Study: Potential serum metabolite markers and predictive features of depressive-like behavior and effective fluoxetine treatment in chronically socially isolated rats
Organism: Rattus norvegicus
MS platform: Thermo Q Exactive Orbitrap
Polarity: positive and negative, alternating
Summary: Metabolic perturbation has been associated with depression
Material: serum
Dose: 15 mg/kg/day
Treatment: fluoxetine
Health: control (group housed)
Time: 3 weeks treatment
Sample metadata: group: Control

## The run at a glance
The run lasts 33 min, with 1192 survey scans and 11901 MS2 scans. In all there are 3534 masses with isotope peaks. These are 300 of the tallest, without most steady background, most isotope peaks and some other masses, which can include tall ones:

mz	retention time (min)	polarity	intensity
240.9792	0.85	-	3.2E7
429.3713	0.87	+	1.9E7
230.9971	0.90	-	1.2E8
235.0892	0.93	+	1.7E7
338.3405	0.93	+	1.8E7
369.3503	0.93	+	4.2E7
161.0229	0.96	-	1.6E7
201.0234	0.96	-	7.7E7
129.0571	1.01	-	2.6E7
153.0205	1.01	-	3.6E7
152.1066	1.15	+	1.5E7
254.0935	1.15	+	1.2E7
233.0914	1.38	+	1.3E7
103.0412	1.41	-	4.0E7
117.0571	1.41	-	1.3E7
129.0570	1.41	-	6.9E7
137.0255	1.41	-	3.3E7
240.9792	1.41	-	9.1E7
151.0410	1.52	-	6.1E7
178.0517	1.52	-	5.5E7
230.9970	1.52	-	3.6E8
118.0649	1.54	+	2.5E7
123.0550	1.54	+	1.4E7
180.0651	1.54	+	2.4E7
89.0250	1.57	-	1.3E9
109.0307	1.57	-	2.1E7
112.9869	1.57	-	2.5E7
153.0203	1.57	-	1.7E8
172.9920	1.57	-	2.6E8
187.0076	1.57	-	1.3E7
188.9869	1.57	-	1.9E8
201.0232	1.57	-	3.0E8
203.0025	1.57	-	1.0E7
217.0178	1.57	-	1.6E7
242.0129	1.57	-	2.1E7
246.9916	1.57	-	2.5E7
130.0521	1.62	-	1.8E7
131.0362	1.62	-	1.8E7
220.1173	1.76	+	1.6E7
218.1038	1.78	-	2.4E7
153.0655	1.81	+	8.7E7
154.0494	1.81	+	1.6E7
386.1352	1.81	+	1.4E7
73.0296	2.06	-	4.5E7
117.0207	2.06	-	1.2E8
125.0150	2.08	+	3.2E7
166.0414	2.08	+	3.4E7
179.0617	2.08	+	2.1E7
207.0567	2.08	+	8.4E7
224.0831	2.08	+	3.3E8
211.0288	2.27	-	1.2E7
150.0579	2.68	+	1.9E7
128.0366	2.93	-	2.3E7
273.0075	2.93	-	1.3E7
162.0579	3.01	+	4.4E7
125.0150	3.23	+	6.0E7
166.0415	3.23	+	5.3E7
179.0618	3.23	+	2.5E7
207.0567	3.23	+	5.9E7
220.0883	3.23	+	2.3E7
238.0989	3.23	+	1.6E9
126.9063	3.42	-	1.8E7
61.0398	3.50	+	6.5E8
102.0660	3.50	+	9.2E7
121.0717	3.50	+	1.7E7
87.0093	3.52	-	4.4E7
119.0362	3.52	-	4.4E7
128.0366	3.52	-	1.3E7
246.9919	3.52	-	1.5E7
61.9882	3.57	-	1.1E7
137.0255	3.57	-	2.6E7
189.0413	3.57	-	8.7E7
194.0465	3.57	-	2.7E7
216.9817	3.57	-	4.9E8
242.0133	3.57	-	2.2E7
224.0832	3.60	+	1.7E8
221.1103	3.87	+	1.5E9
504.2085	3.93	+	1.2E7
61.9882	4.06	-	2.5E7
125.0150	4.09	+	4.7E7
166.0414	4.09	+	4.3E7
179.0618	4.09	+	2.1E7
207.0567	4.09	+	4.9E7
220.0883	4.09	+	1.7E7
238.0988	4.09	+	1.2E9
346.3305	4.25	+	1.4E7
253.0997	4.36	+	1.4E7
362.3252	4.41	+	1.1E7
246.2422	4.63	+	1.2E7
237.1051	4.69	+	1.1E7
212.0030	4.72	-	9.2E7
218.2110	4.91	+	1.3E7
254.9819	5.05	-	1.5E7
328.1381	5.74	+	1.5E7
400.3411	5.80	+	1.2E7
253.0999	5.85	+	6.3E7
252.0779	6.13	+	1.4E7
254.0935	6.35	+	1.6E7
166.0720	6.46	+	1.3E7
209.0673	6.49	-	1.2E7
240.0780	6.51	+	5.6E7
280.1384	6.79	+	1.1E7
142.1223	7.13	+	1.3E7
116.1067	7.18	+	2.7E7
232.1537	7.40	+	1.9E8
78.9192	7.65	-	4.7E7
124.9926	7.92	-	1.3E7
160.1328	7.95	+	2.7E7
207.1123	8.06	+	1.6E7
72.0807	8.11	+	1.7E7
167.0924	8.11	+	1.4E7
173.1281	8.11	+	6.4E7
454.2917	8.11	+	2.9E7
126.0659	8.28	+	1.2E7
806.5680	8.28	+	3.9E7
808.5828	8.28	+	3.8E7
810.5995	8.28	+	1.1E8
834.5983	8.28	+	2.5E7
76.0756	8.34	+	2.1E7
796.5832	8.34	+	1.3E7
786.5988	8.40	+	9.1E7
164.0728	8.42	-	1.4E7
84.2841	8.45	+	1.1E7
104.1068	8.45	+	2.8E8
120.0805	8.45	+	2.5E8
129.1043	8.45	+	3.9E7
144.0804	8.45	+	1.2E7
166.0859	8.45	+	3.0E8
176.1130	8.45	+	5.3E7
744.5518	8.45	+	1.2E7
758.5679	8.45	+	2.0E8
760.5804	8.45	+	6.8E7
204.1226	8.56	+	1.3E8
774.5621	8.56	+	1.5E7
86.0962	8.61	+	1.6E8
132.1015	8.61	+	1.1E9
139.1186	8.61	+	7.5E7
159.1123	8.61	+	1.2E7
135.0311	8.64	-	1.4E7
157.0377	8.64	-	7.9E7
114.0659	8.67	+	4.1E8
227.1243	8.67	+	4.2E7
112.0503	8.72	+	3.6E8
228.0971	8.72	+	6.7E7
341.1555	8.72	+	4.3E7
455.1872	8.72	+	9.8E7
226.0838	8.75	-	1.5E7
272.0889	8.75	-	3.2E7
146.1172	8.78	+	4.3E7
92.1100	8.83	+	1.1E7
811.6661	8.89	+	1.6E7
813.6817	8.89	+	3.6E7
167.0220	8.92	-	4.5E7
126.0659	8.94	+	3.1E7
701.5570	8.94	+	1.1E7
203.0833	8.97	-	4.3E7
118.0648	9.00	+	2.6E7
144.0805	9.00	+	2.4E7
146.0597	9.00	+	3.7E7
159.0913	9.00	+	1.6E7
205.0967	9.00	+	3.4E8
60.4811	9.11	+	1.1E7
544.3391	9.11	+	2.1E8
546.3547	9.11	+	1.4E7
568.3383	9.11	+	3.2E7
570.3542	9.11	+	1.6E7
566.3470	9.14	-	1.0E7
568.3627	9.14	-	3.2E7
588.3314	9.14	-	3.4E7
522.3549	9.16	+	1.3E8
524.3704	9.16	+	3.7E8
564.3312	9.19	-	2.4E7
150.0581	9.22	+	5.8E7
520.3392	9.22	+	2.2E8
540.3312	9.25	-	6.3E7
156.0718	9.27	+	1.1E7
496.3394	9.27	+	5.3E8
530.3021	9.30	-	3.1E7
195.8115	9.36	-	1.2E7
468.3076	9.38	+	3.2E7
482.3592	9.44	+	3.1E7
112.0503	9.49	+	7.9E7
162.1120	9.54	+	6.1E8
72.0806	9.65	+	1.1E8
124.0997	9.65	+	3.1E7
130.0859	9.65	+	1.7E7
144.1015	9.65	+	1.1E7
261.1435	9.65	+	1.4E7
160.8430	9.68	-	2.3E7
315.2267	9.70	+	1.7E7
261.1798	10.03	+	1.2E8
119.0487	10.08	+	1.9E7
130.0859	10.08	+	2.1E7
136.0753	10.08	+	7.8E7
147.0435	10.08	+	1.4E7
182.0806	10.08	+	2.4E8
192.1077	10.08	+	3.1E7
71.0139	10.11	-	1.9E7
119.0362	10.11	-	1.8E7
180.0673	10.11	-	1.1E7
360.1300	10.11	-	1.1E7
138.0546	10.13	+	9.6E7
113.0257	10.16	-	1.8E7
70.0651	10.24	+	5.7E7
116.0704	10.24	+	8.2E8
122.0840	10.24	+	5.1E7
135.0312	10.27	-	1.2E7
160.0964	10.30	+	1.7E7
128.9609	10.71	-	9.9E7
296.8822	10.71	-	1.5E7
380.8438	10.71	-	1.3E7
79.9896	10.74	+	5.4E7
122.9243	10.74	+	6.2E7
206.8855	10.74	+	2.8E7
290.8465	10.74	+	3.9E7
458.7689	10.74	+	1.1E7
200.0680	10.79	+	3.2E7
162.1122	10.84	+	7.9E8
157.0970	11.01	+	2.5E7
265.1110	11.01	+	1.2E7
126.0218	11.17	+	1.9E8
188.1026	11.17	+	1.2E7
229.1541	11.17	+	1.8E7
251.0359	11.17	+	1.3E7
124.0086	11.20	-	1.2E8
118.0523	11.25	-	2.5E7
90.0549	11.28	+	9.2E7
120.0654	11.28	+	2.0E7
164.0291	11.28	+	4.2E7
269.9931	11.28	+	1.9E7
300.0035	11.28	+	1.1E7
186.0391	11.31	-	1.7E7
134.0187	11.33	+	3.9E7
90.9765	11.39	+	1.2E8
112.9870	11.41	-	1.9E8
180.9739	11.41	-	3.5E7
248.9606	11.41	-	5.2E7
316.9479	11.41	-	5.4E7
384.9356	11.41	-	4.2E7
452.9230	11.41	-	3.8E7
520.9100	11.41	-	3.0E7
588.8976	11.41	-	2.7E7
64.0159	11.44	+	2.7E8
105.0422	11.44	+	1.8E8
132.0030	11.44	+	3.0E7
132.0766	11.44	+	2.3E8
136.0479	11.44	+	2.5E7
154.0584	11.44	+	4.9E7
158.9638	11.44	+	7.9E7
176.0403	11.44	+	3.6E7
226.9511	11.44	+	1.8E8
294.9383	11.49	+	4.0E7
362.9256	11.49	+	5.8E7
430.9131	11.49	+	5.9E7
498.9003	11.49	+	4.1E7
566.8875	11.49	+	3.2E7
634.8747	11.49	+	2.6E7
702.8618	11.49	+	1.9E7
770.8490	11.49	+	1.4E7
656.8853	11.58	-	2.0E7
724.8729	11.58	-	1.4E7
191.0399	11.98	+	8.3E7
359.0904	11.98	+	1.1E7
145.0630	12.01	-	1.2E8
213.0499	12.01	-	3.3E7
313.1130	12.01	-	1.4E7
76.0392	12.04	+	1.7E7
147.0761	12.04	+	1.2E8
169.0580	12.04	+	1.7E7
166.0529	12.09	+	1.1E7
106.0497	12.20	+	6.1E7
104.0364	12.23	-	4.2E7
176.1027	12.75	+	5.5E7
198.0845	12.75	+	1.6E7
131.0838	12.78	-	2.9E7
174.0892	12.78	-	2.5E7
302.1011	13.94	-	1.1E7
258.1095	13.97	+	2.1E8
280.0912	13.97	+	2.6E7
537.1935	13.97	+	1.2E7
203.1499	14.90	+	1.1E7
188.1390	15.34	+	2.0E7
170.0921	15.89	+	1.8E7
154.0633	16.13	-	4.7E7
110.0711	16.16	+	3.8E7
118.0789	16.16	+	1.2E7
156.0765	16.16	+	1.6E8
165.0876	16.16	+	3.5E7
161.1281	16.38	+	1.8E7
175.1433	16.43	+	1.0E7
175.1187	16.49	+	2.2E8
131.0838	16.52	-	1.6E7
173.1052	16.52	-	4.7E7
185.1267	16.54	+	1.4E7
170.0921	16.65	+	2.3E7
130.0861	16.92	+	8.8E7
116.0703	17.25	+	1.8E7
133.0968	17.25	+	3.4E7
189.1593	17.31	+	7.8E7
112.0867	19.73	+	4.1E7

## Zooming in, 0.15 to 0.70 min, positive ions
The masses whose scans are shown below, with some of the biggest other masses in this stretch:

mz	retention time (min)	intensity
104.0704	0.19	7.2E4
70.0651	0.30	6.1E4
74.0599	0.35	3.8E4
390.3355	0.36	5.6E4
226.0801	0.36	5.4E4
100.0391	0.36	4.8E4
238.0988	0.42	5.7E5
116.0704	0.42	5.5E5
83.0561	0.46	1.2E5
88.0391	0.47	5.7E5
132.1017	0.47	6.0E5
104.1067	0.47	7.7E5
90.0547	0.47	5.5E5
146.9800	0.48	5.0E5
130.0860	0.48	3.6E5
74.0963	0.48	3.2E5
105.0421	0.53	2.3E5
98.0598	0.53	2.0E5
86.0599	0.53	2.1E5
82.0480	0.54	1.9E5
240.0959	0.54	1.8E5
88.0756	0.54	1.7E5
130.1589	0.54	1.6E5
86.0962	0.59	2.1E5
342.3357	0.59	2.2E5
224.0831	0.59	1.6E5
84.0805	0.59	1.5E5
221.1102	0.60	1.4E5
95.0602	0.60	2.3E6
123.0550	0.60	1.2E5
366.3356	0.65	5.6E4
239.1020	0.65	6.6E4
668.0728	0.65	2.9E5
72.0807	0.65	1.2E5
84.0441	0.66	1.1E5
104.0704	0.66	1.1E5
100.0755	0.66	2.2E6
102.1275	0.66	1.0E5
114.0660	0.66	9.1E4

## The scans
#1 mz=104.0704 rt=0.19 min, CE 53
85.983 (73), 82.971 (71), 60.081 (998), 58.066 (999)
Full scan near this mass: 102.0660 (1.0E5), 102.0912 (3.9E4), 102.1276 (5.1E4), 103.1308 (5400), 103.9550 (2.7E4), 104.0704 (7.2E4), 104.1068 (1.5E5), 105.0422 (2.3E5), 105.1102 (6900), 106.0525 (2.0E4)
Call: C4H10NO2+; most likely C4H9NO2 as [M+H]+. No structure assigned. Estimated probability 0.73. The spectrum may be mixed.
Peak assignments:
  60.081: C3H10N+ loss of CO2
  58.066: C3H8N+ loss of CH2O2

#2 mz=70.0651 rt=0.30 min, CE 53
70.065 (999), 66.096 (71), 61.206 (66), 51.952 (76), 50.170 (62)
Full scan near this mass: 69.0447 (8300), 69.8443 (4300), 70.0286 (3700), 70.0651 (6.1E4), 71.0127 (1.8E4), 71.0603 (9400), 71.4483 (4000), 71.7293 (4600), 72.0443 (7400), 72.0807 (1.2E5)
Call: Tentative composition C4H8N+. Possibly formed in the source.

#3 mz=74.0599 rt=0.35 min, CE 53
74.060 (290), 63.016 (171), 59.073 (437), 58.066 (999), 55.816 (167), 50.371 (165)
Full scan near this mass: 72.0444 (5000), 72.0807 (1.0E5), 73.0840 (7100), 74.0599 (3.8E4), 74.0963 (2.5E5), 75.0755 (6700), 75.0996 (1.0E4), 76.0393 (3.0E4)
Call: Composition C3H8NO+; not identified further. The spectrum may be mixed.

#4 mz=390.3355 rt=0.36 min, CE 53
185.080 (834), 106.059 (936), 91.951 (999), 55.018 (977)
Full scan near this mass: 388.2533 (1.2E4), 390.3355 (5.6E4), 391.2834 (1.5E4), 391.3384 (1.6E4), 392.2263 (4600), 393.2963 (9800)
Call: Tentative composition C25H44NO2+. This scan alone may not settle the call. Much of the strong signal is not assigned to this ion.

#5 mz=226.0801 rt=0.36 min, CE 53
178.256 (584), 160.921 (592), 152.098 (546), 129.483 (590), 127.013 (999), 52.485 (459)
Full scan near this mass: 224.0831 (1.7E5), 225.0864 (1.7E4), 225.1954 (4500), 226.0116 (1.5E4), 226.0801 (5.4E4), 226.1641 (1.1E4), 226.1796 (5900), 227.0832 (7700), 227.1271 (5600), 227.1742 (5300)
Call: Tentative composition C12H15ClNO+. What was isolated is the M+2 isotope of that ion.

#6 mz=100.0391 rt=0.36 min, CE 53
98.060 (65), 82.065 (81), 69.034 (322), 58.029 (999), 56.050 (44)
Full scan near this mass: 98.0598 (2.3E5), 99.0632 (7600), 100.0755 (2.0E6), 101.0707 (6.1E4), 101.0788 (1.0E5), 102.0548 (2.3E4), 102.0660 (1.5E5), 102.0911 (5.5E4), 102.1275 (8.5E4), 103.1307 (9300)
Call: Tentative composition C4H6NO2+. Estimated probability 0.63. The spectrum may be mixed.
Peak assignments:
  58.029: C2H4NO+ loss of C2H2O
  56.050: C3H6N+ loss of CO2

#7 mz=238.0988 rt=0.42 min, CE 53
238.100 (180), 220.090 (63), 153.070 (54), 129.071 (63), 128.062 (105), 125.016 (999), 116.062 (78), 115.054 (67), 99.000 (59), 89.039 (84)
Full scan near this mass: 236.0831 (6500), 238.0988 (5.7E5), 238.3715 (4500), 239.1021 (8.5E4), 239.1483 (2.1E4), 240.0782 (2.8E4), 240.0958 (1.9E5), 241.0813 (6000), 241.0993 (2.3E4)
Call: Composition C13H17ClNO+; not identified further. Estimated probability 1.00. Likely class: Benzene and substituted derivatives.
Peak assignments:
  238.100: C13H17ClNO+ (precursor)
  220.090: C13H15ClN+ loss of H2O
  129.071: C10H9+
  128.062: C10H8+•
  125.016: C7H6Cl+
  115.054: C9H7+
  99.000: C5H4Cl+
  89.039: C7H5+

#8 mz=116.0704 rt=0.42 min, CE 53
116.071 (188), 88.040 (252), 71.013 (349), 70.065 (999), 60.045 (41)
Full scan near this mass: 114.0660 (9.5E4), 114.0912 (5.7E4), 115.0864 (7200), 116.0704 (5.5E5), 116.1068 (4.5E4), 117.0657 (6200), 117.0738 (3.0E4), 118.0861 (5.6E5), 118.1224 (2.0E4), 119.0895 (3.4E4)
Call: C5H10NO2+; most likely C5H9NO2 as [M+H]+. No structure assigned. Estimated probability 0.88. Likely class: Carboxylic acids and derivatives.
Peak assignments:
  116.071: C5H10NO2+ (precursor)
  88.040: C3H6NO2+ loss of C2H4
  71.013: C3H3O2+ loss of C2H7N
  70.065: C4H8N+ loss of CH2O2
  60.045: C2H6NO+ loss of C3H4O
Possible structures for C5H9NO2 [M+H]+ (probability):
  Proline, O=C(O)C1CCCN1, p=41%
  other, p=59%

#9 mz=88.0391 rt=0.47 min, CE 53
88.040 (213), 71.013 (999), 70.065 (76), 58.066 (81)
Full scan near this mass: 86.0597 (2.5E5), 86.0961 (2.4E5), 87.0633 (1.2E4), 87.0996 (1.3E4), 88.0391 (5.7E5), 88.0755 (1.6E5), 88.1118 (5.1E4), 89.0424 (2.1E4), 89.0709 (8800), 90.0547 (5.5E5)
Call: Composition C3H6NO2+; not identified further. Estimated probability 1.00.
Peak assignments:
  88.040: C3H6NO2+ (precursor)
  71.013: C3H3O2+ loss of NH3

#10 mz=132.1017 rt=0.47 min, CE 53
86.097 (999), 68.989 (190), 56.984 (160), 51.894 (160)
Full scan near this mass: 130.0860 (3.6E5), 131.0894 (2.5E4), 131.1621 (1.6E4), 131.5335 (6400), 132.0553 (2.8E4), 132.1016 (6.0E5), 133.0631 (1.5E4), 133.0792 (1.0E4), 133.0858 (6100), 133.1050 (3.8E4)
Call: C6H14NO2+; most likely C6H13NO2 as [M+H]+. No structure assigned. Estimated probability 0.77. Likely class: Carboxylic acids and derivatives.
Peak assignments:
  86.097: C5H12N+ loss of CH2O2
Possible structures for C6H13NO2 [M+H]+ (probability):
  Isoleucine, CCC(C)C(N)C(=O)O, p=27%
  Leucine, CC(C)CC(N)C(=O)O, p=4%
  other, p=69%

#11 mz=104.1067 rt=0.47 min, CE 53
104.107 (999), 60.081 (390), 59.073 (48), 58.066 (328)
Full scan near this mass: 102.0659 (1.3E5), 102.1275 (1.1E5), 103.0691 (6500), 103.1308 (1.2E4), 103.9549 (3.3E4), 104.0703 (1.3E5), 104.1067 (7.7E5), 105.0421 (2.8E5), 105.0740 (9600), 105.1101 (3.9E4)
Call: Choline, C[N+](C)(C)CCO; C5H14NO, [M]+. No standard was run. Estimated probability 0.92. Likely class: Organonitrogen compounds.
Peak assignments:
  104.107: C5H14NO+ (precursor)
  60.081: C3H10N+ protonated trimethylamine
  58.066: C3H8N+ dimethyliminium
Possible structures for C5H14NO [M]+ (probability):
  Choline, C[N+](C)(C)CCO, p=92%
  other, p=8%

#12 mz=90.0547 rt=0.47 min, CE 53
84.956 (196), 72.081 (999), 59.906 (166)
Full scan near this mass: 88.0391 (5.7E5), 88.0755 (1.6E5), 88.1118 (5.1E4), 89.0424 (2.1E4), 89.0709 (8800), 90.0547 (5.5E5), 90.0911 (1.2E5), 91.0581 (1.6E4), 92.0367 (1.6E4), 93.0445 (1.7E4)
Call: Composition C3H8NO2+; not identified further. Much of the strong signal is not assigned to this ion.

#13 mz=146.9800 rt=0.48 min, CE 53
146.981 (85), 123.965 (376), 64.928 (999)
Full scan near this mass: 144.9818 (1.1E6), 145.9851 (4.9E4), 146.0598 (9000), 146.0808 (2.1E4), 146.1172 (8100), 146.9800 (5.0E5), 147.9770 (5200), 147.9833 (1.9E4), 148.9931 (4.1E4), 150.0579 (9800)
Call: Likely inorganic or metal-containing ion. This scan alone may not settle the call. Estimated probability 0.78.

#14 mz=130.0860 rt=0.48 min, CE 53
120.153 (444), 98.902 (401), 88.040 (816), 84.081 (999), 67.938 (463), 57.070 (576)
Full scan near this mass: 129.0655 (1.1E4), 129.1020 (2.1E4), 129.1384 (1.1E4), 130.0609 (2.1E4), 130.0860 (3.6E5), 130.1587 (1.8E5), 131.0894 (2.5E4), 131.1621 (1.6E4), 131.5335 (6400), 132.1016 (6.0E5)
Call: C6H12NO2+; most likely C6H11NO2 as [M+H]+. No structure assigned. Estimated probability 0.75. Likely class: Carboxylic acids and derivatives.
Peak assignments:
  88.040: C3H6NO2+ loss of C3H6
  84.081: C5H10N+ loss of CH2O2
  57.070: C4H9+ loss of C2H3NO2

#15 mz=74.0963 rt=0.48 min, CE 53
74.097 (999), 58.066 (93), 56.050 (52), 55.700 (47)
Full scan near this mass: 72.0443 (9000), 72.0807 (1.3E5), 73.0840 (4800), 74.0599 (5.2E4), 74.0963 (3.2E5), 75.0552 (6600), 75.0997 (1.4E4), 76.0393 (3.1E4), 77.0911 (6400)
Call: Composition C4H12N+; not identified further. This scan alone may not settle the call.

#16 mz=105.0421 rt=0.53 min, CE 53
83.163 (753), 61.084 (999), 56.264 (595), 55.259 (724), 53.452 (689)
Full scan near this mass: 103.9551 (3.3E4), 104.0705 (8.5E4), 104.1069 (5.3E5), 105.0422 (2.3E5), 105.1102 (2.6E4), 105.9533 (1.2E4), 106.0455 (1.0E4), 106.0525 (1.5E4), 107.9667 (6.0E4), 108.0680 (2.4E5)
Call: Composition C4H6N2Na+; not identified further. Another ion of the same compound would help confirm this. Much of the strong signal is not assigned to this ion.

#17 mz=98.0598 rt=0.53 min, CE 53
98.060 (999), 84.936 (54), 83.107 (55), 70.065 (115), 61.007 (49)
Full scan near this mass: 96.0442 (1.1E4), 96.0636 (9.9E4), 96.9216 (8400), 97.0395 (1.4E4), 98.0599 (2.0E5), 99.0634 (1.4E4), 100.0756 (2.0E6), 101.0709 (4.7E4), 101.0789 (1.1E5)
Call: Tentative composition C5H8NO+.

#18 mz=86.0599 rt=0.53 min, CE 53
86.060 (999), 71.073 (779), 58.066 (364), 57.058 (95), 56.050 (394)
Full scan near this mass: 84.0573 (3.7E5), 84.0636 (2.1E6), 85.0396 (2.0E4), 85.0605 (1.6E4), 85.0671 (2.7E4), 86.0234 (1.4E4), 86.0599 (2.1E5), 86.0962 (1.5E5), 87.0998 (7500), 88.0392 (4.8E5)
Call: C4H8NO+; most likely C4H7NO as [M+H]+. No structure assigned. Estimated probability 0.88.
Peak assignments:
  86.060: C4H8NO+ (precursor)
  58.066: C3H8N+ loss of CO
  56.050: C3H6N+ loss of CH2O
Possible structures for C4H7NO [M+H]+ (probability):
  2-Pyrrolidinone, OC1=NCCC1, p=13%
  1-(aziridin-1-yl)ethanone, CC(=O)N1CC1, p=4%
  other, p=83%

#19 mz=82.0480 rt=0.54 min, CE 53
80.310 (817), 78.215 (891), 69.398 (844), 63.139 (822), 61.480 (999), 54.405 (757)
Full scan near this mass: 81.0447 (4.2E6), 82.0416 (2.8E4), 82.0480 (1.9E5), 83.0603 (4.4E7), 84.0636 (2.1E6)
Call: Tentative composition C4H5N2+. What was isolated is the M+1 isotope of that ion.

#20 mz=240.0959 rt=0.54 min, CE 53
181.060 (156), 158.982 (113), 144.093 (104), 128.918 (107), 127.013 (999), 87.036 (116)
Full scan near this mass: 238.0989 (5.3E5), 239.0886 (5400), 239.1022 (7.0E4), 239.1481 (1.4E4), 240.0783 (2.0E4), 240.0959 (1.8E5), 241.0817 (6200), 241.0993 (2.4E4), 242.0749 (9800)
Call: Composition C13H17ClNO+; not identified further. What was isolated is the M+2 isotope of that ion.

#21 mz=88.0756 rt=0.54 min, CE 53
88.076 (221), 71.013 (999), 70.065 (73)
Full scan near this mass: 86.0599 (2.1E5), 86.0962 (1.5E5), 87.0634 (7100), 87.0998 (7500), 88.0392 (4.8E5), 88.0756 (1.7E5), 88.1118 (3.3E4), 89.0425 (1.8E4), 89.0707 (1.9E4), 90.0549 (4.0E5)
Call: Tentative composition C4H10NO+. Much of the strong signal is not assigned to this ion. The spectrum may be mixed.

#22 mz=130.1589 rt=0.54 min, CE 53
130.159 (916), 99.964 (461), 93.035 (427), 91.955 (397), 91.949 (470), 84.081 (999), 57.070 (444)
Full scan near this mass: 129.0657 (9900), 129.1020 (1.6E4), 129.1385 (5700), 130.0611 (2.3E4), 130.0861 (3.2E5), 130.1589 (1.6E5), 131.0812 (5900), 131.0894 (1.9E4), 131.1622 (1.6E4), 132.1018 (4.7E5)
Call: Tentative composition C8H20N+. Much of the strong signal is not assigned to this ion. The spectrum may be mixed.

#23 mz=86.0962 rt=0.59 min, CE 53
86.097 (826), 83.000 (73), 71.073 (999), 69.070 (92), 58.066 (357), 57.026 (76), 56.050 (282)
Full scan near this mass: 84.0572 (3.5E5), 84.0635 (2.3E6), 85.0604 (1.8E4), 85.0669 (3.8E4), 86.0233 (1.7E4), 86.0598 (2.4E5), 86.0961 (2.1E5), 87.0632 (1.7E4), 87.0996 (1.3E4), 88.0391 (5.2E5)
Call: Composition C5H12N+; not identified further. Estimated probability 1.00. Likely class: Organonitrogen compounds.
Peak assignments:
  86.097: C5H12N+ (precursor)
  69.070: C5H9+ loss of NH3
  58.066: C3H8N+ loss of C2H4
  56.050: C3H6N+ loss of C2H6

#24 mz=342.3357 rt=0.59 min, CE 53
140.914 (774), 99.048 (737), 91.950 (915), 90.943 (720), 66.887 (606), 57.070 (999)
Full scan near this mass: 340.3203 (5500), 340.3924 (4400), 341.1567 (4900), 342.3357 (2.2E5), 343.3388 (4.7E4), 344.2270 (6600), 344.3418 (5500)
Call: Tentative composition C21H44NO2+. Much of the strong signal is not assigned to this ion.

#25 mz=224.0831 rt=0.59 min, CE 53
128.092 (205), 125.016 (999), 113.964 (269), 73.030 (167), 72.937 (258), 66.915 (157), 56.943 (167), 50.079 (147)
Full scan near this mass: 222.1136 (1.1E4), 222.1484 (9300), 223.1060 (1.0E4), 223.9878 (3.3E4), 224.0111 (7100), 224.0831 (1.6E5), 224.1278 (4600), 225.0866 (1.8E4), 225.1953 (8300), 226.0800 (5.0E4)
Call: Composition C12H15ClNO+; not identified further. Much of the strong signal is not assigned to this ion.

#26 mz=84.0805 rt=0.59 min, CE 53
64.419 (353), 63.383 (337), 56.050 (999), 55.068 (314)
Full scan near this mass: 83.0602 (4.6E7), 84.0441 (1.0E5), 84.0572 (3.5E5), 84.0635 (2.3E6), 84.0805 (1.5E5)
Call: Composition C5H10N+; not identified further. This scan alone may not settle the call. The spectrum may be mixed.

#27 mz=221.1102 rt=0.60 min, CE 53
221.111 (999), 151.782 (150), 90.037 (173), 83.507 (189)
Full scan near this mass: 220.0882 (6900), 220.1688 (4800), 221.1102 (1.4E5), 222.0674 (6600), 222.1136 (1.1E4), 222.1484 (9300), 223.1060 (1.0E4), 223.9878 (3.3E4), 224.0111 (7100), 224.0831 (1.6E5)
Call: Composition C12H17N2S+; not identified further. This scan alone may not settle the call.

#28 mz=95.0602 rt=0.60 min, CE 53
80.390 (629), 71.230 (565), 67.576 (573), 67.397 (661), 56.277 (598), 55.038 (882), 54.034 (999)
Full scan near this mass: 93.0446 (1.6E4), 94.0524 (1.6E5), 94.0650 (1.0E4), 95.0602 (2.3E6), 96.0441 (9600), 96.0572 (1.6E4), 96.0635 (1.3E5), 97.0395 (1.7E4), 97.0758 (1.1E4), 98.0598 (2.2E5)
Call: Composition C5H7N2+; not identified further. Much of the strong signal is not assigned to this ion.

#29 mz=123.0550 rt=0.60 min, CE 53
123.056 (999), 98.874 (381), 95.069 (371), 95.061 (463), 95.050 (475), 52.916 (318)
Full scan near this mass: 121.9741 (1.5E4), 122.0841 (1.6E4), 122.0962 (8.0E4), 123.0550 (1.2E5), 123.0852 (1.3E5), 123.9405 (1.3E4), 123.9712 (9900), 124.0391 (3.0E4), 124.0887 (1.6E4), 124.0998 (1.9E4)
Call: Composition C6H7N2O+; not identified further. This scan alone may not settle the call. The spectrum may be mixed.

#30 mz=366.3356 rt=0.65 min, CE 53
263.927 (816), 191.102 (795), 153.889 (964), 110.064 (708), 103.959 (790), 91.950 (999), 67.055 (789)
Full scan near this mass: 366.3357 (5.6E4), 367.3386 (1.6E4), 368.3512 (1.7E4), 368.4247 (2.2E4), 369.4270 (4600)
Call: Tentative composition C23H44NO2+. This scan alone may not settle the call. Much of the strong signal is not assigned to this ion.

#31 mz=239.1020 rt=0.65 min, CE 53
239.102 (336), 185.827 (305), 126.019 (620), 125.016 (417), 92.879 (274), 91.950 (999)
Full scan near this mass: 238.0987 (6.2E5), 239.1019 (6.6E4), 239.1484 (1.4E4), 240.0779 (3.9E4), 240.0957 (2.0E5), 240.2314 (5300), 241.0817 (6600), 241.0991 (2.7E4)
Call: Tentative composition C11H15N2O4+. Much of the strong signal is not assigned to this ion.

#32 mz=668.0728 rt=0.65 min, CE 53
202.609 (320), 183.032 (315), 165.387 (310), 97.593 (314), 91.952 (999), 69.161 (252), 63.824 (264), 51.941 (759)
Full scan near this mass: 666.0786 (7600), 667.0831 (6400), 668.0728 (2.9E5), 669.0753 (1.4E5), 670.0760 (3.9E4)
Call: Likely inorganic or metal-containing ion. This scan alone may not settle the call. Estimated probability 0.78.

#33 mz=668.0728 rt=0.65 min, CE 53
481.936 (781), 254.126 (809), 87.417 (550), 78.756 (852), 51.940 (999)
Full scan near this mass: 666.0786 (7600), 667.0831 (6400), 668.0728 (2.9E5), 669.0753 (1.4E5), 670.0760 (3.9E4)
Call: Likely inorganic or metal-containing ion. This scan alone may not settle the call. Estimated probability 0.78.

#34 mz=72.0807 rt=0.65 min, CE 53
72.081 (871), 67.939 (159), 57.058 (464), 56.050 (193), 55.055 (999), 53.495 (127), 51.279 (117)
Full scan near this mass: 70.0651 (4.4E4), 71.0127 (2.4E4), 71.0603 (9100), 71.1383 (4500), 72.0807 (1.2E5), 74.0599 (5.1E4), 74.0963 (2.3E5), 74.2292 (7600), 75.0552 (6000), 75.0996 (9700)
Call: C4H10N+; most likely C4H9N as [M+H]+. No structure assigned. Estimated probability 0.84.
Peak assignments:
  72.081: C4H10N+ (precursor)
  56.050: C3H6N+ loss of CH4
  55.055: C4H7+ loss of NH3

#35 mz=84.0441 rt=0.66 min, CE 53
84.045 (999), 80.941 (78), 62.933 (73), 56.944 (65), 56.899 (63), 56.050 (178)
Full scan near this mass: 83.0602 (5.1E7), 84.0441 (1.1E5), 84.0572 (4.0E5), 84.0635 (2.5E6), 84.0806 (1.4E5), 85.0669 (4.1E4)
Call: C4H6NO+; most likely C4H5NO as [M+H]+. No structure assigned. The spectrum may be mixed.

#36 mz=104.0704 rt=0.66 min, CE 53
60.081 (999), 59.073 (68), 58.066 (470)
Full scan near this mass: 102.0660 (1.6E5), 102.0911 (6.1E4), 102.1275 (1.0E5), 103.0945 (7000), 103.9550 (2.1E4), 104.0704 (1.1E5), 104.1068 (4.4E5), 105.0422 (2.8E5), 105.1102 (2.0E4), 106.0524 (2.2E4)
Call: C4H10NO2+; most likely C4H9NO2 as [M+H]+. No structure assigned. Estimated probability 0.74. The spectrum may be mixed.
Peak assignments:
  60.081: C3H10N+ loss of CO2
  58.066: C3H8N+ loss of CH2O2

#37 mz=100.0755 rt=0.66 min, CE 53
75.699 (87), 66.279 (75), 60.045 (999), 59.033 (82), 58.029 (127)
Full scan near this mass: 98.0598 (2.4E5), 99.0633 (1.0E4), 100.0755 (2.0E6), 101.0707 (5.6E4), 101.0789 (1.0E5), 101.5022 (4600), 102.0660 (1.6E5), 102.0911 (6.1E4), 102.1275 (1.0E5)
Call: Composition C5H10NO+; not identified further. Estimated probability 1.00.
Peak assignments:
  60.045: C2H6NO+ loss of C3H4
  58.029: C2H4NO+ loss of C3H6

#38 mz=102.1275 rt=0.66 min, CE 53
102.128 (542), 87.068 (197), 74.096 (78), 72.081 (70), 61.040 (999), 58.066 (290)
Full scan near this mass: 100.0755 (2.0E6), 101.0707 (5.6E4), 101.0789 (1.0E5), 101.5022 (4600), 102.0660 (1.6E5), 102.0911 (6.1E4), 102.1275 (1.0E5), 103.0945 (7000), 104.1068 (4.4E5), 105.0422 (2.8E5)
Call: C6H16N+; most likely C6H15N as [M+H]+. No structure assigned. Much of the strong signal is not assigned to this ion. The spectrum may be mixed.

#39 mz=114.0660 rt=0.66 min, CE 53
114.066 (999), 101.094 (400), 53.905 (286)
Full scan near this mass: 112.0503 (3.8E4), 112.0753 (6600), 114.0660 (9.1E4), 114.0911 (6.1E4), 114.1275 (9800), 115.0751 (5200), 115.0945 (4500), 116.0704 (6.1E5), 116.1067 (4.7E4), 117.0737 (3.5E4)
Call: Composition C4H8N3O+; not identified further. This scan alone may not settle the call.

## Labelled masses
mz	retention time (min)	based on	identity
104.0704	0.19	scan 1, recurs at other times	probably C4H9NO2 [M+H]+ (the spectrum may be mixed) (perhaps background, or a peak's tail)
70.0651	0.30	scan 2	tentatively C4H8N+
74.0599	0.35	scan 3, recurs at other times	probably C3H8NO+ (the spectrum may be mixed) (perhaps background, or a peak's tail)
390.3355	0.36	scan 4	tentatively C25H44NO2+ (the spectrum may be mixed)
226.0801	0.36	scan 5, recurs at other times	perhaps an isotope peak of C12H15ClNO+ (perhaps background, or a peak's tail)
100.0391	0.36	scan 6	tentatively C4H6NO2+ (the spectrum may be mixed)
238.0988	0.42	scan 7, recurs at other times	C13H17ClNO+ (perhaps background, or a peak's tail)
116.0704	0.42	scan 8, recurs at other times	probably C5H9NO2 [M+H]+ (perhaps background, or a peak's tail)
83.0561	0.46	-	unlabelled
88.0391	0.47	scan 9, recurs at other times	C3H6NO2+ (perhaps background, or a peak's tail)
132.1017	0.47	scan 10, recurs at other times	probably C6H13NO2 [M+H]+ (perhaps background, or a peak's tail)
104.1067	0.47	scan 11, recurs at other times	Choline, C5H14NO [M]+ (perhaps background, or a peak's tail)
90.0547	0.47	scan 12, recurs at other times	probably C3H8NO2+ (the spectrum may be mixed) (perhaps background, or a peak's tail)
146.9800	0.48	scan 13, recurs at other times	probably an inorganic or metal-containing ion (perhaps background, or a peak's tail)
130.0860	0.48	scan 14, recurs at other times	probably C6H11NO2 [M+H]+ (perhaps background, or a peak's tail)
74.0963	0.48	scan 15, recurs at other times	probably C4H12N+ (perhaps background, or a peak's tail)
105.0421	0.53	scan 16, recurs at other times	probably C4H6N2Na+ (the spectrum may be mixed) (perhaps background, or a peak's tail)
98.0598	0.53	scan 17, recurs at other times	tentatively C5H8NO+ (perhaps background, or a peak's tail)
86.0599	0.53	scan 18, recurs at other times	probably C4H7NO [M+H]+ (perhaps background, or a peak's tail)
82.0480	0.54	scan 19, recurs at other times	perhaps an isotope peak of C4H5N2+ (perhaps background, or a peak's tail)
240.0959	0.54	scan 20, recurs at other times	perhaps an isotope peak of C13H17ClNO+ (perhaps background, or a peak's tail)
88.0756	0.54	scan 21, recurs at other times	tentatively C4H10NO+ (the spectrum may be mixed) (perhaps background, or a peak's tail)
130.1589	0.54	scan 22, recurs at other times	tentatively C8H20N+ (the spectrum may be mixed) (perhaps background, or a peak's tail)
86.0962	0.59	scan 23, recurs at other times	C5H12N+ (perhaps background, or a peak's tail)
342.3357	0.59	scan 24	tentatively C21H44NO2+ (the spectrum may be mixed)
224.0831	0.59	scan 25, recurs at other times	probably C12H15ClNO+ (the spectrum may be mixed) (perhaps background, or a peak's tail)
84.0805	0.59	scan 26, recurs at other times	probably C5H10N+ (the spectrum may be mixed) (perhaps background, or a peak's tail)
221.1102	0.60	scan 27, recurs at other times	probably C12H17N2S+ (perhaps background, or a peak's tail)
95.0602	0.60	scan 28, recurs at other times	probably C5H7N2+ (the spectrum may be mixed) (perhaps background, or a peak's tail)
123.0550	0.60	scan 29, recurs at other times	probably C6H7N2O+ (the spectrum may be mixed) (perhaps background, or a peak's tail)
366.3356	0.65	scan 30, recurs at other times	tentatively C23H44NO2+ (the spectrum may be mixed) (perhaps background, or a peak's tail)
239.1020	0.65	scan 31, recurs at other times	tentatively C11H15N2O4+ (the spectrum may be mixed) (perhaps background, or a peak's tail)
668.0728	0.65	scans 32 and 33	probably an inorganic or metal-containing ion
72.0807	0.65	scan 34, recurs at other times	probably C4H9N [M+H]+ (perhaps background, or a peak's tail)
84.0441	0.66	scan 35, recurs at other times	probably C4H5NO [M+H]+ (the spectrum may be mixed) (perhaps background, or a peak's tail)
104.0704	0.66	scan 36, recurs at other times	probably C4H9NO2 [M+H]+ (the spectrum may be mixed) (perhaps background, or a peak's tail)
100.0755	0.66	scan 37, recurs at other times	C5H10NO+ (perhaps background, or a peak's tail)
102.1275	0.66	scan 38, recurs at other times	probably C6H15N [M+H]+ (the spectrum may be mixed) (perhaps background, or a peak's tail)
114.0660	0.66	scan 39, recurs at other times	probably C4H8N3O+ (perhaps background, or a peak's tail)